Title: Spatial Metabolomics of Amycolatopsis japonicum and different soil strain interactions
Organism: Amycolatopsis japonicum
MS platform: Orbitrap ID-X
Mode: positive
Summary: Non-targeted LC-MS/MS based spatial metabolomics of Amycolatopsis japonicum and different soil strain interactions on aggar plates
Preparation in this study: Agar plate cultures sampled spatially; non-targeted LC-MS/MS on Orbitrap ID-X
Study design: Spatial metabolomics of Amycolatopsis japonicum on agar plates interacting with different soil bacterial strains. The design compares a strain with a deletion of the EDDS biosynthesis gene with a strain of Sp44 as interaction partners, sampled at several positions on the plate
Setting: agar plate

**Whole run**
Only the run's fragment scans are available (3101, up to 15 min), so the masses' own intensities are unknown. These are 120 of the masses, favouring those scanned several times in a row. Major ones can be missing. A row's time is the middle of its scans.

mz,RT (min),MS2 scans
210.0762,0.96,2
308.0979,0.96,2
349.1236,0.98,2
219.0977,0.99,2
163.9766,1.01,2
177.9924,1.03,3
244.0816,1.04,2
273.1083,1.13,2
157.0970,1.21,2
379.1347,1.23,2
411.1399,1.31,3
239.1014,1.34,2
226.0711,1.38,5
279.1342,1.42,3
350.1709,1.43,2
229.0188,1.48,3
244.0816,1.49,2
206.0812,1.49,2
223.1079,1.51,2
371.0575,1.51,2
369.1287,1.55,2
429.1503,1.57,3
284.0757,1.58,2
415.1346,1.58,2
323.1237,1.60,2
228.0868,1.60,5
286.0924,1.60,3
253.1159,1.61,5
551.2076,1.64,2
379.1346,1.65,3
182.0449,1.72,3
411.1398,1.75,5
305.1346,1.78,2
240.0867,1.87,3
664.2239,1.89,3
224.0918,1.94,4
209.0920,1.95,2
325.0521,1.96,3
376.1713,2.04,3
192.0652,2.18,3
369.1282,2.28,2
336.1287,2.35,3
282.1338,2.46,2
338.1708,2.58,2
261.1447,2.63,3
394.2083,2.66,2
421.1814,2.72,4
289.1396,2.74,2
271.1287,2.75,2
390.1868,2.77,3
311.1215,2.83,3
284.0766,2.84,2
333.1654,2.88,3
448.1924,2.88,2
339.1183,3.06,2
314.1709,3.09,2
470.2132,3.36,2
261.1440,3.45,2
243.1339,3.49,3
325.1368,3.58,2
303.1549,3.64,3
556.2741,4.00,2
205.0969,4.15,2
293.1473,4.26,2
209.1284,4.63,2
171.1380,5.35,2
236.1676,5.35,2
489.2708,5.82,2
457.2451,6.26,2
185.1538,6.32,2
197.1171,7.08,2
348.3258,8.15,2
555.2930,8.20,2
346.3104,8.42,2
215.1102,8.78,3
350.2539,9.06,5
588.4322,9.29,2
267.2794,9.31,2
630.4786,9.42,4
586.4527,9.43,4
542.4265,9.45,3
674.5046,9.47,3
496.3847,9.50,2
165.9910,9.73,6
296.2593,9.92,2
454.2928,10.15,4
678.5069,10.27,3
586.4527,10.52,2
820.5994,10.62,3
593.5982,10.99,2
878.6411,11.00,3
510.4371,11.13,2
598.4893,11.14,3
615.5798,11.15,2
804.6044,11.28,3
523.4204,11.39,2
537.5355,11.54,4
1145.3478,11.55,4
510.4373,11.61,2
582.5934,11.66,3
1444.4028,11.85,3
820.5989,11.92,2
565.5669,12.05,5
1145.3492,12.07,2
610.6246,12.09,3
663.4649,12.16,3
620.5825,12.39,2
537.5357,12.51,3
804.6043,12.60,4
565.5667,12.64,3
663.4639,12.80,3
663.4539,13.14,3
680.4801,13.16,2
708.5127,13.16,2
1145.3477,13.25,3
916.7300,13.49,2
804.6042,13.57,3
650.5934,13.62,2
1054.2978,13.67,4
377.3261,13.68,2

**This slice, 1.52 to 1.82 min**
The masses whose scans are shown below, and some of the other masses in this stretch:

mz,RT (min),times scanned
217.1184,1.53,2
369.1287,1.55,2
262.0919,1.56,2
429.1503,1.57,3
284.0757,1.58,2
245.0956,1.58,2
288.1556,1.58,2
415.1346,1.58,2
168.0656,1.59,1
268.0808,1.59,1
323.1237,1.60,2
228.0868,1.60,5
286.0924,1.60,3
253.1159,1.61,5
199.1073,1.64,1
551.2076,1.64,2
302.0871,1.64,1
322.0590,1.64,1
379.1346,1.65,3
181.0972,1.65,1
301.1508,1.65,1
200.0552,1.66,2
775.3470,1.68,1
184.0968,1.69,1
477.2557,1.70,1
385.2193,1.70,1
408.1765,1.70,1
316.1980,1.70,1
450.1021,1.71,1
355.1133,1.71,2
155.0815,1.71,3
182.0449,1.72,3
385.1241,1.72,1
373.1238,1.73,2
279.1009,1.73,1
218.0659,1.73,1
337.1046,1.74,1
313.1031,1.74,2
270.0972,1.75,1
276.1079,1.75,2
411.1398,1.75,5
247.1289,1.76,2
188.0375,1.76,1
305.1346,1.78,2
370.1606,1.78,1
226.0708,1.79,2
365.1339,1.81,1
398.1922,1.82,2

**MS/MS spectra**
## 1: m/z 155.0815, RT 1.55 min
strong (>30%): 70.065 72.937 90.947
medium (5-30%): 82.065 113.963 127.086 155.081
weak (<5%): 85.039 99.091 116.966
Best ion formula, uncertain: C7H11N2O2+. May be an in-source fragment. Some main peaks are unassigned, so the spectrum may be mixed.

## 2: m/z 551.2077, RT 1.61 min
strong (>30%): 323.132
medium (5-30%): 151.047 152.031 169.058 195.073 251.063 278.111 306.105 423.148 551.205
C21H32N6NaO10+; most likely C21H32N6O10 as [M+Na]+. No structure assigned. Class: Polypeptides. This ion alone may not settle the call.
Peaks: 551.205 precursor; 423.148 C16H24N4NaO8+; 306.105 C12H17N3NaO5+; 278.111 C11H17N3NaO4+; 251.063 C9H12N2NaO5+; 195.073 C7H12N2NaO3+; 169.058 C5H10N2NaO3+; 152.031 C5H7NNaO3+; 151.047 C5H8N2NaO2+

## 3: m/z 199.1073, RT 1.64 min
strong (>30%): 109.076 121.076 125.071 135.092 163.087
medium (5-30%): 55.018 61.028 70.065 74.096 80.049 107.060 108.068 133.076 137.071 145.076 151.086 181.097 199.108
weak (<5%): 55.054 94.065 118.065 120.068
C9H15N2O3+; most likely C9H14N2O3 as [M+H]+. No structure assigned. Class: Diazines.
Peaks: 199.108 precursor; 181.097 C9H13N2O2+ (H2O lost); 163.087 C9H11N2O+ (2 H2O lost); 151.086 C8H11N2O+ (CH4O2 lost); 145.076 C9H9N2+ (3 H2O lost); 137.071 C7H9N2O+ (C2H6O2 lost); 135.092 C8H11N2+ (CH2O2 + H2O lost); 133.076 C8H9N2+; 125.071 C6H9N2O+ (C3H6O2 lost); 121.076 C7H9N2+ (C2H6O3 lost); 118.065 C8H8N+; 109.076 C6H9N2+ (C3H6O3 lost); 107.060 C6H7N2+ (C3H8O3 lost); 80.049 C5H6N+; 74.096 C4H12N+; 70.065 C4H8N+; 61.028 C2H5O2+; 55.018 C3H3O+
Candidates for C9H14N2O3 [M+H]+, with the chance of each: 4-(6-methylpyrazin-2-yl)butane-1,2,3-triol, Cc1cncc(CC(O)C(O)CO)n1 (0.16); 2-Methyl-3-(2',3',4'-trihydroxybutyl)pyrazine, Cc1nccnc1CC(O)C(O)CO (0.13); other (0.71)

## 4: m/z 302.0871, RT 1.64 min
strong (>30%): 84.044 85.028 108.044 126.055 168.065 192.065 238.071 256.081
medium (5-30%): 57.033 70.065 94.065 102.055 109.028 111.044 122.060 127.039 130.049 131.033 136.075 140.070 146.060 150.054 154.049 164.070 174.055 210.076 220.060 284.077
C12H16NO8+; most likely C12H15NO8 as [M+H]+. No structure assigned. Class: Carboxylic acids and derivatives.
Peaks: 284.077 C12H14NO7+ (H2O lost); 256.081 C11H14NO6+ (CH2O2 lost); 238.071 C11H12NO5+ (CH2O2 + H2O lost); 220.060 C11H10NO4+; 210.076 C10H12NO4+ (C2H4O4 lost); 192.065 C10H10NO3+; 174.055 C10H8NO2+; 168.065 C8H10NO3+; 164.070 C9H10NO2+; 154.049 C7H8NO3+; 150.054 C8H8NO2+; 146.060 C9H8NO+; 140.070 C7H10NO2+; 136.075 C8H10NO+; 131.033 C5H7O4+; 130.049 C5H8NO3+; 127.039 C6H7O3+; 126.055 C6H8NO2+; 122.060 C7H8NO+; 111.044 C6H7O2+; 109.028 C6H5O2+; 108.044 C6H6NO+; 102.055 C4H8NO2+; 94.065 C6H8N+; 85.028 C4H5O2+; 84.044 C4H6NO+; 70.065 C4H8N+; 57.033 C3H5O+

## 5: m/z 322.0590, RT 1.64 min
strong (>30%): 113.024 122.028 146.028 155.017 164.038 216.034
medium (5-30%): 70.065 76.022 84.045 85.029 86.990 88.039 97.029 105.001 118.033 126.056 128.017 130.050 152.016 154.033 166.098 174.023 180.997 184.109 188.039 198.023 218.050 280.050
Best ion formula, uncertain: C11H16NO8S+.
Peaks: 180.997 C4H5O8+; 166.098 C10H14O2+•; 155.017 C7H7O2S+; 154.033 C7H8NOS+; 152.016 C7H6NOS+; 130.050 C5H8NO3+; 128.017 C5H6NOS+; 126.056 C6H8NO2+; 122.028 C3H8NO2S+; 118.033 C4H8NOS+; 113.024 C5H5O3+; 105.001 C3H5O2S+; 97.029 C5H5O2+; 88.039 C3H6NO2+; 86.990 C3H3OS+; 85.029 C4H5O2+; 84.045 C4H6NO+; 76.022 C2H6NS+; 70.065 C4H8N+

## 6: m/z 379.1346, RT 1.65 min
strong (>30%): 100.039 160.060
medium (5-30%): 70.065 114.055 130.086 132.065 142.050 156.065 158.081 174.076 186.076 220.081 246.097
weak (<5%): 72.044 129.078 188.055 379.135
C14H23N2O10+; most likely C14H22N2O10 as [M+H]+. No structure assigned. Class: Carboxylic acids and derivatives.
Peaks: 379.135 precursor; 246.097 C10H16NO6+; 220.081 C8H14NO6+; 186.076 C8H12NO4+; 174.076 C7H12NO4+; 160.060 C6H10NO4+; 158.081 C7H12NO3+; 156.065 C7H10NO3+; 142.050 C6H8NO3+; 132.065 C5H10NO3+; 130.086 C6H12NO2+; 114.055 C5H8NO2+; 100.039 C4H6NO2+; 72.044 C3H6NO+; 70.065 C4H8N+

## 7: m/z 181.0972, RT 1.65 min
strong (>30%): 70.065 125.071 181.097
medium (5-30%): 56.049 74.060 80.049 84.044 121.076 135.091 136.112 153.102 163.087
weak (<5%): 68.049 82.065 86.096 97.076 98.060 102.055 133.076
Comes out with scan 3, and the two masses fit one molecule, C9H14N2O3, as [M+H]+ there and [M+H-H2O]+ here. So this ion is probably C9H13N2O2+.
Peaks: 181.097 precursor; 163.087 C9H11N2O+ (H2O lost); 153.102 C8H13N2O+ (CO lost); 135.091 C8H11N2+ (CH2O2 lost); 133.076 C8H9N2+ (CH4O2 lost); 125.071 C6H9N2O+ (C3H4O lost); 121.076 C7H9N2+ (C2H4O2 lost); 102.055 C4H8NO2+ (C5H5N lost); 98.060 C5H8NO+ (C4H5NO lost); 97.076 C5H9N2+ (C4H4O2 lost); 84.044 C4H6NO+ (C5H7NO lost); 80.049 C5H6N+; 74.060 C3H8NO+; 70.065 C4H8N+; 56.049 C3H6N+

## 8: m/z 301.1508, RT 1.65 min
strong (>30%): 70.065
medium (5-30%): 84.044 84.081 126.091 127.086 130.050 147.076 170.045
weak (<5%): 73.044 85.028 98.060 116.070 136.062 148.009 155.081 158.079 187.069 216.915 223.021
[M+H]+ of C12H20N4O5; a weak lead is Pro-Gly-Gln, NC(=O)CCC(NC(=O)CNC(=O)C1CCCN1)C(=O)O or something close to it. Class: Polypeptides.
Peaks: 170.045 C7H8NO4+; 147.076 C5H11N2O3+; 130.050 C5H8NO3+; 127.086 C6H11N2O+; 126.091 C7H12NO+; 85.028 C4H5O2+; 84.081 C5H10N+; 84.044 C4H6NO+; 70.065 C4H8N+
Candidates for C12H20N4O5 [M+H]+, with the chance of each: Pro-Gly-Gln, NC(=O)CCC(NC(=O)CNC(=O)C1CCCN1)C(=O)O (0.46); other (0.54)

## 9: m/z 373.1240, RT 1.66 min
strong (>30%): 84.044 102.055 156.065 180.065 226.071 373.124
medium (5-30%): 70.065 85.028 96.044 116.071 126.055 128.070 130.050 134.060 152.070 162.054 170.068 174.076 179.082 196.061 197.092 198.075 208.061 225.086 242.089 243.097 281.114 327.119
C15H21N2O9+; most likely C15H20N2O9 as [M+H]+. No structure assigned.
Peaks: 373.124 precursor; 327.119 C14H19N2O7+ (CH2O2 lost); 281.114 C13H17N2O5+ (C2H4O4 lost); 243.097 C10H15N2O5+; 242.089 C10H14N2O5+•; 226.071 C10H12NO5+; 225.086 C10H13N2O4+; 208.061 C10H10NO4+; 198.075 C9H12NO4+; 197.092 C9H13N2O3+; 180.065 C9H10NO3+; 179.082 C9H11N2O2+; 174.076 C7H12NO4+; 170.068 C7H10N2O3+•; 162.054 C9H8NO2+; 156.065 C7H10NO3+; 152.070 C8H10NO2+; 134.060 C8H8NO+; 130.050 C5H8NO3+; 128.070 C6H10NO2+; 126.055 C6H8NO2+; 116.071 C5H10NO2+; 102.055 C4H8NO2+; 96.044 C5H6NO+; 85.028 C4H5O2+; 84.044 C4H6NO+; 70.065 C4H8N+

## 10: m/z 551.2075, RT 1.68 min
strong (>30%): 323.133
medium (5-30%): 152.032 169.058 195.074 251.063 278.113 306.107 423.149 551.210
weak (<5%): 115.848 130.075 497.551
C21H32N6NaO10+; most likely C21H32N6O10 as [M+Na]+. No structure assigned. Class: Polypeptides. This ion alone may not settle the call.
Peaks: 551.210 precursor; 278.113 C13H16N3O4+; 251.063 C9H12N2NaO5+; 195.074 C7H12N2NaO3+; 169.058 C5H10N2NaO3+; 152.032 C5H7NNaO3+

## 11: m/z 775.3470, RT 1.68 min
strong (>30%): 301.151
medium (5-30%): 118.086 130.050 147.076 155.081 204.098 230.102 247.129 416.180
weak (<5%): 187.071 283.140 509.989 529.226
Small ions: 155.081 C7H11N2O2+, 147.076 C5H11N2O3+, 130.050 C5H8NO3+, 118.086 C5H12NO2+.

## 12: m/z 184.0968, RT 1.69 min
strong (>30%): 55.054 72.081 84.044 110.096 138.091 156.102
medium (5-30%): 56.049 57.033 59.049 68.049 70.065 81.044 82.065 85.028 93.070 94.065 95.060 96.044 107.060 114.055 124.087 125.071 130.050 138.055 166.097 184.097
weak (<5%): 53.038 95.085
Ion formula C9H14NO3+; adduct and structure open.
Peaks: 184.097 precursor; 156.102 C8H14NO2+ (CO lost); 138.091 C8H12NO+ (CH2O2 lost); 138.055 C7H8NO2+ (C2H6O lost); 130.050 C5H8NO3+ (C4H6 lost); 114.055 C5H8NO2+ (C4H6O lost); 110.096 C7H12N+ (C2H2O3 lost); 96.044 C5H6NO+ (C4H8O2 lost); 95.085 C7H11+ (C2H3NO3 lost); 94.065 C6H8N+ (C3H6O3 lost); 93.070 C7H9+ (C2H5NO3 lost); 85.028 C4H5O2+ (C5H9NO lost); 84.044 C4H6NO+; 82.065 C5H8N+; 72.081 C4H10N+; 70.065 C4H8N+; 68.049 C4H6N+; 59.049 C3H7O+; 57.033 C3H5O+; 56.049 C3H6N+; 55.054 C4H7+; 53.038 C4H5+

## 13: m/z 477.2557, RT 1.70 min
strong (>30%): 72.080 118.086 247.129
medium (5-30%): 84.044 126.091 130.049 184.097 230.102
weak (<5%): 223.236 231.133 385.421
Small ions: 130.049 C5H8NO3+, 126.091 C7H12NO+, 118.086 C5H12NO2+, 84.044 C4H6NO+, 72.080 C4H10N+. Possible markers: 84.044 (glutamate or glutamine fragment). Candidate ion formulas, none certain: C20H37N4O9+, score 0.18.

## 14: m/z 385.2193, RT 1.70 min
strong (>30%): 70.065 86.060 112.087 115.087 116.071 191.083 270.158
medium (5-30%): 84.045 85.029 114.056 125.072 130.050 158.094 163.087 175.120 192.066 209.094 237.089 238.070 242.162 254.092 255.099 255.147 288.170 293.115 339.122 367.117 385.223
Best ion formula, uncertain: C16H29N6O5+. This scan alone may not settle the call.
Peaks: 385.223 precursor; 270.158 C14H18N6+•; 255.147 C14H17N5+•; 238.070 C11H12NO5+; 237.089 C14H11N3O+•; 209.094 C13H11N3+•; 192.066 C10H10NO3+; 163.087 C9H11N2O+; 130.050 C5H8NO3+; 125.072 C6H9N2O+; 116.071 C5H10NO2+; 115.087 C5H11N2O+; 114.056 C5H8NO2+; 112.087 C5H10N3+; 86.060 C4H8NO+; 85.029 C4H5O2+; 84.045 C4H6NO+; 70.065 C4H8N+
Candidates, with the chance of each: PyroGlu-Val-Arg, CC(C)C(NC(=O)C1CCC(=O)N1)C(=O)NC(CCCN=C(N)N)C(=O)O as [M+H]+ (0.28); glutamylvalylarginine, CC(C)C(NC(=O)C(N)CCC(=O)O)C(=O)NC(CCCN=C(N)N)C(=O)O as [M+H-H2O]+ (0.08); other (0.64)

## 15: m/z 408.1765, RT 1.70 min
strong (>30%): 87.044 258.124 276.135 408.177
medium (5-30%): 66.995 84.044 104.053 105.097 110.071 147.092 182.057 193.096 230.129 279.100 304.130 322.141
Mass differences fit C5H8O4 to 276.135. Candidate ion formulas, none certain: C19H26N3O7+, score 0.60. Top candidate: [M+H]+ of C19H25N3O7. If C19H26N3O7+: fragments: 258.124 C14H16N3O2+, 230.129 C13H16N3O+, 193.096 C10H13N2O2+, 147.092 C9H11N2+, 110.071 C5H8N3+, 87.044 C4H7O2+, 84.044 C4H6NO+.

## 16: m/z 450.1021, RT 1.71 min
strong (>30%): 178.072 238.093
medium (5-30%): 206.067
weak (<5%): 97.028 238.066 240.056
Ion formula C14H21N5O10P+; adduct and structure open. Class: Purine nucleotides.
Peaks: 238.093 C9H12N5O3+; 206.067 C8H8N5O2+; 178.072 C7H8N5O+; 97.028 C5H5O2+

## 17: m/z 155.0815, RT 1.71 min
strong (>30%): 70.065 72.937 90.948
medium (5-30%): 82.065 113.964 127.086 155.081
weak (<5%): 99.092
Best ion formula, uncertain: C7H11N2O2+. May be an in-source fragment. Some main peaks are unassigned, so the spectrum may be mixed.

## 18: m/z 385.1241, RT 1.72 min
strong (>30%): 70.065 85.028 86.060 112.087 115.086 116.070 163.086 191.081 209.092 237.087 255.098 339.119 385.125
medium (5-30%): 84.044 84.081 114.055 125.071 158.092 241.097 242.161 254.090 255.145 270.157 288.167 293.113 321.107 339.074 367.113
Best ion formula, uncertain: C16H21N2O9+.
Peaks: 385.125 precursor; 367.113 C16H19N2O8+ (H2O lost); 339.119 C15H19N2O7+ (CH2O2 lost); 321.107 C15H17N2O6+ (CH2O2 + H2O lost); 293.113 C14H17N2O5+ (C2H4O4 lost); 255.098 C11H15N2O5+; 254.090 C11H14N2O5+•; 241.097 C14H13N2O2+; 237.087 C11H13N2O4+; 209.092 C10H13N2O3+; 191.081 C10H11N2O2+; 163.086 C9H11N2O+; 125.071 C6H9N2O+; 116.070 C5H10NO2+; 115.086 C5H11N2O+; 114.055 C5H8NO2+; 86.060 C4H8NO+; 85.028 C4H5O2+; 84.081 C5H10N+; 84.044 C4H6NO+; 70.065 C4H8N+

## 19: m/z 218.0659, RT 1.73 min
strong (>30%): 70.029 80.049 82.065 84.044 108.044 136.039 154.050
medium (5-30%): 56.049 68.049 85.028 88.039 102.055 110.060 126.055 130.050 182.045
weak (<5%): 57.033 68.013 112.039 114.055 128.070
C8H12NO6+; most likely C8H11NO6 as [M+H]+. No structure assigned. Class: Carboxylic acids and derivatives.
Peaks: 182.045 C8H8NO4+ (2 H2O lost); 154.050 C7H8NO3+ (CH2O2 + H2O lost); 136.039 C7H6NO2+; 130.050 C5H8NO3+ (C3H4O3 lost); 128.070 C6H10NO2+ (C2H2O4 lost); 126.055 C6H8NO2+ (C2H4O4 lost); 110.060 C6H8NO+; 108.044 C6H6NO+; 102.055 C4H8NO2+; 88.039 C3H6NO2+; 85.028 C4H5O2+; 84.044 C4H6NO+; 82.065 C5H8N+; 80.049 C5H6N+; 70.029 C3H4NO+; 68.049 C4H6N+; 68.013 C3H2NO+; 56.049 C3H6N+
Candidates for C8H11NO6 [M+H]+, with the chance of each: O=C(O)C=CNC(CCC(=O)O)C(=O)O (in silico) (0.12); other (0.88)

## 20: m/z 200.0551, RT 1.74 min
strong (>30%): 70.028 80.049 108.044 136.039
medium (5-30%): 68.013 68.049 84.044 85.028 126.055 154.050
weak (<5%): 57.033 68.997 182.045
Appears at about the same time as scan 19, and together they fit one molecule, C8H11NO6, as [M+H]+ there and [M+H-H2O]+ here. So this ion is probably C8H10NO5+.
Peaks: 182.045 C8H8NO4+ (H2O lost); 154.050 C7H8NO3+ (CH2O2 lost); 136.039 C7H6NO2+ (CH2O2 + H2O lost); 126.055 C6H8NO2+ (C2H2O3 lost); 108.044 C6H6NO+ (C2H4O4 lost); 85.028 C4H5O2+; 84.044 C4H6NO+; 80.049 C5H6N+; 70.028 C3H4NO+; 68.049 C4H6N+; 68.013 C3H2NO+
Candidates for C8H9NO5 [M+H]+, with the chance of each: Clavulanic acid, O=C(O)C1C(=CCO)OC2CC(=O)N21 (0.36); 2-[6-(carboxymethyl)-2H-1,4-oxazin-3-yl]acetic acid, O=C(O)CC1=CN=C(CC(=O)O)CO1 (0.14); 2-(prop-2-ynoylamino)pentanedioic acid, C#CC(=O)NC(CCC(=O)O)C(=O)O (0.09); O=CC=C1NC(CCC(=O)O)C(=O)O1 (0.07); other (0.34)

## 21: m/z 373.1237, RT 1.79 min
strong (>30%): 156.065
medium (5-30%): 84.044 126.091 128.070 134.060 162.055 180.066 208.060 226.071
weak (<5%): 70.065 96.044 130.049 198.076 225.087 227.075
C15H21N2O9+; most likely C15H20N2O9 as [M+H]+. No structure assigned.
Peaks: 227.075 C7H15O8+; 226.071 C10H12NO5+; 208.060 C10H10NO4+; 180.066 C9H10NO3+; 162.055 C9H8NO2+; 156.065 C7H10NO3+; 134.060 C8H8NO+; 130.049 C5H8NO3+; 128.070 C6H10NO2+; 126.091 C7H12NO+; 84.044 C4H6NO+

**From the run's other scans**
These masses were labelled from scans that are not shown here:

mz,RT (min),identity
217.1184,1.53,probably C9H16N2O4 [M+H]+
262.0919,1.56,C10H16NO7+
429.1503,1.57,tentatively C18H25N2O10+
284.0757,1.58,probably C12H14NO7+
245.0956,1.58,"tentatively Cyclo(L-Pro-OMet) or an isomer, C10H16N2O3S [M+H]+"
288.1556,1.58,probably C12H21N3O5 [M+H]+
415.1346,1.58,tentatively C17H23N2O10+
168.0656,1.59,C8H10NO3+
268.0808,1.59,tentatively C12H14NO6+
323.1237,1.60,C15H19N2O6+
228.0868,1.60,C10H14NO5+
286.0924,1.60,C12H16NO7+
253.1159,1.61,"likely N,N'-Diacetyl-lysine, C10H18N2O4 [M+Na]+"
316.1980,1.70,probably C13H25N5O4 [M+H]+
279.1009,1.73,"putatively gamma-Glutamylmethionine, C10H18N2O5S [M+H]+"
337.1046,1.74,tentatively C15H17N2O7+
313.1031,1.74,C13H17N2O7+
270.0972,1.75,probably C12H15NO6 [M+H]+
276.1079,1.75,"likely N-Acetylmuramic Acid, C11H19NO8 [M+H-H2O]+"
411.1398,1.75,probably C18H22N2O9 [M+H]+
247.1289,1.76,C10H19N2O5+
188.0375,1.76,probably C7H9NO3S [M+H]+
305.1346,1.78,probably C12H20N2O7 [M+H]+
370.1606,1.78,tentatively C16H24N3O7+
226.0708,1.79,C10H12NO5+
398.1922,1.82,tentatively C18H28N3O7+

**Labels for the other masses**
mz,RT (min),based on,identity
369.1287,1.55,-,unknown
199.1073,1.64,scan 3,probably C9H14N2O3 [M+H]+
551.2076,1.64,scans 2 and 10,probably C21H32N6O10 [M+Na]+
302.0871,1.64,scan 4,probably C12H15NO8 [M+H]+
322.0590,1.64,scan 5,tentatively C11H16NO8S+
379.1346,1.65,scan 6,probably C14H22N2O10 [M+H]+
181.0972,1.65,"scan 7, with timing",probably [M+H-H2O]+ of the molecule that gives 199.1073 (C9H14N2O3)
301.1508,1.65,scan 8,"tentatively Pro-Gly-Gln or an isomer, C12H20N4O5 [M+H]+"
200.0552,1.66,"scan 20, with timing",probably [M+H-H2O]+ of the molecule that gives 218.0659 (C8H11NO6)
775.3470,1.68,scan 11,unknown
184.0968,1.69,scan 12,C9H14NO3+
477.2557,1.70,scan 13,unknown
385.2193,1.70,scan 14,tentatively C16H29N6O5+
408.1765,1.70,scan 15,unknown
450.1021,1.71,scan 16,C14H21N5O10P+
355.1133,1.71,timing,probably [M+H-H2O]+ of the molecule that gives 373.1238 (C15H20N2O9)
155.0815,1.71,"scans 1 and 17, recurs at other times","tentatively C7H11N2O2+ (the spectrum may be mixed) (perhaps background, or a peak's tail)"
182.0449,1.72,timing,probably [M+H-2H2O]+ of the molecule that gives 218.0659 (C8H11NO6)
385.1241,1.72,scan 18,tentatively C16H21N2O9+
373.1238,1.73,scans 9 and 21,probably C15H20N2O9 [M+H]+
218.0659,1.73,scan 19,probably C8H11NO6 [M+H]+
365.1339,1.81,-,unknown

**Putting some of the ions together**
- At 1.64 min, 2 masses probably come from one molecule, C9H14N2O3: 199.1073 [M+H]+ and 181.0972 [M+H-H2O]+.
- At 1.73 min, 2 masses probably come from one molecule, C15H20N2O9: 373.1238 [M+H]+ and 355.1133 [M+H-H2O]+.
- At 1.73 min, 3 masses probably come from one molecule, C8H11NO6: 218.0659 [M+H]+, 200.0552 [M+H-H2O]+ and 182.0449 [M+H-2H2O]+.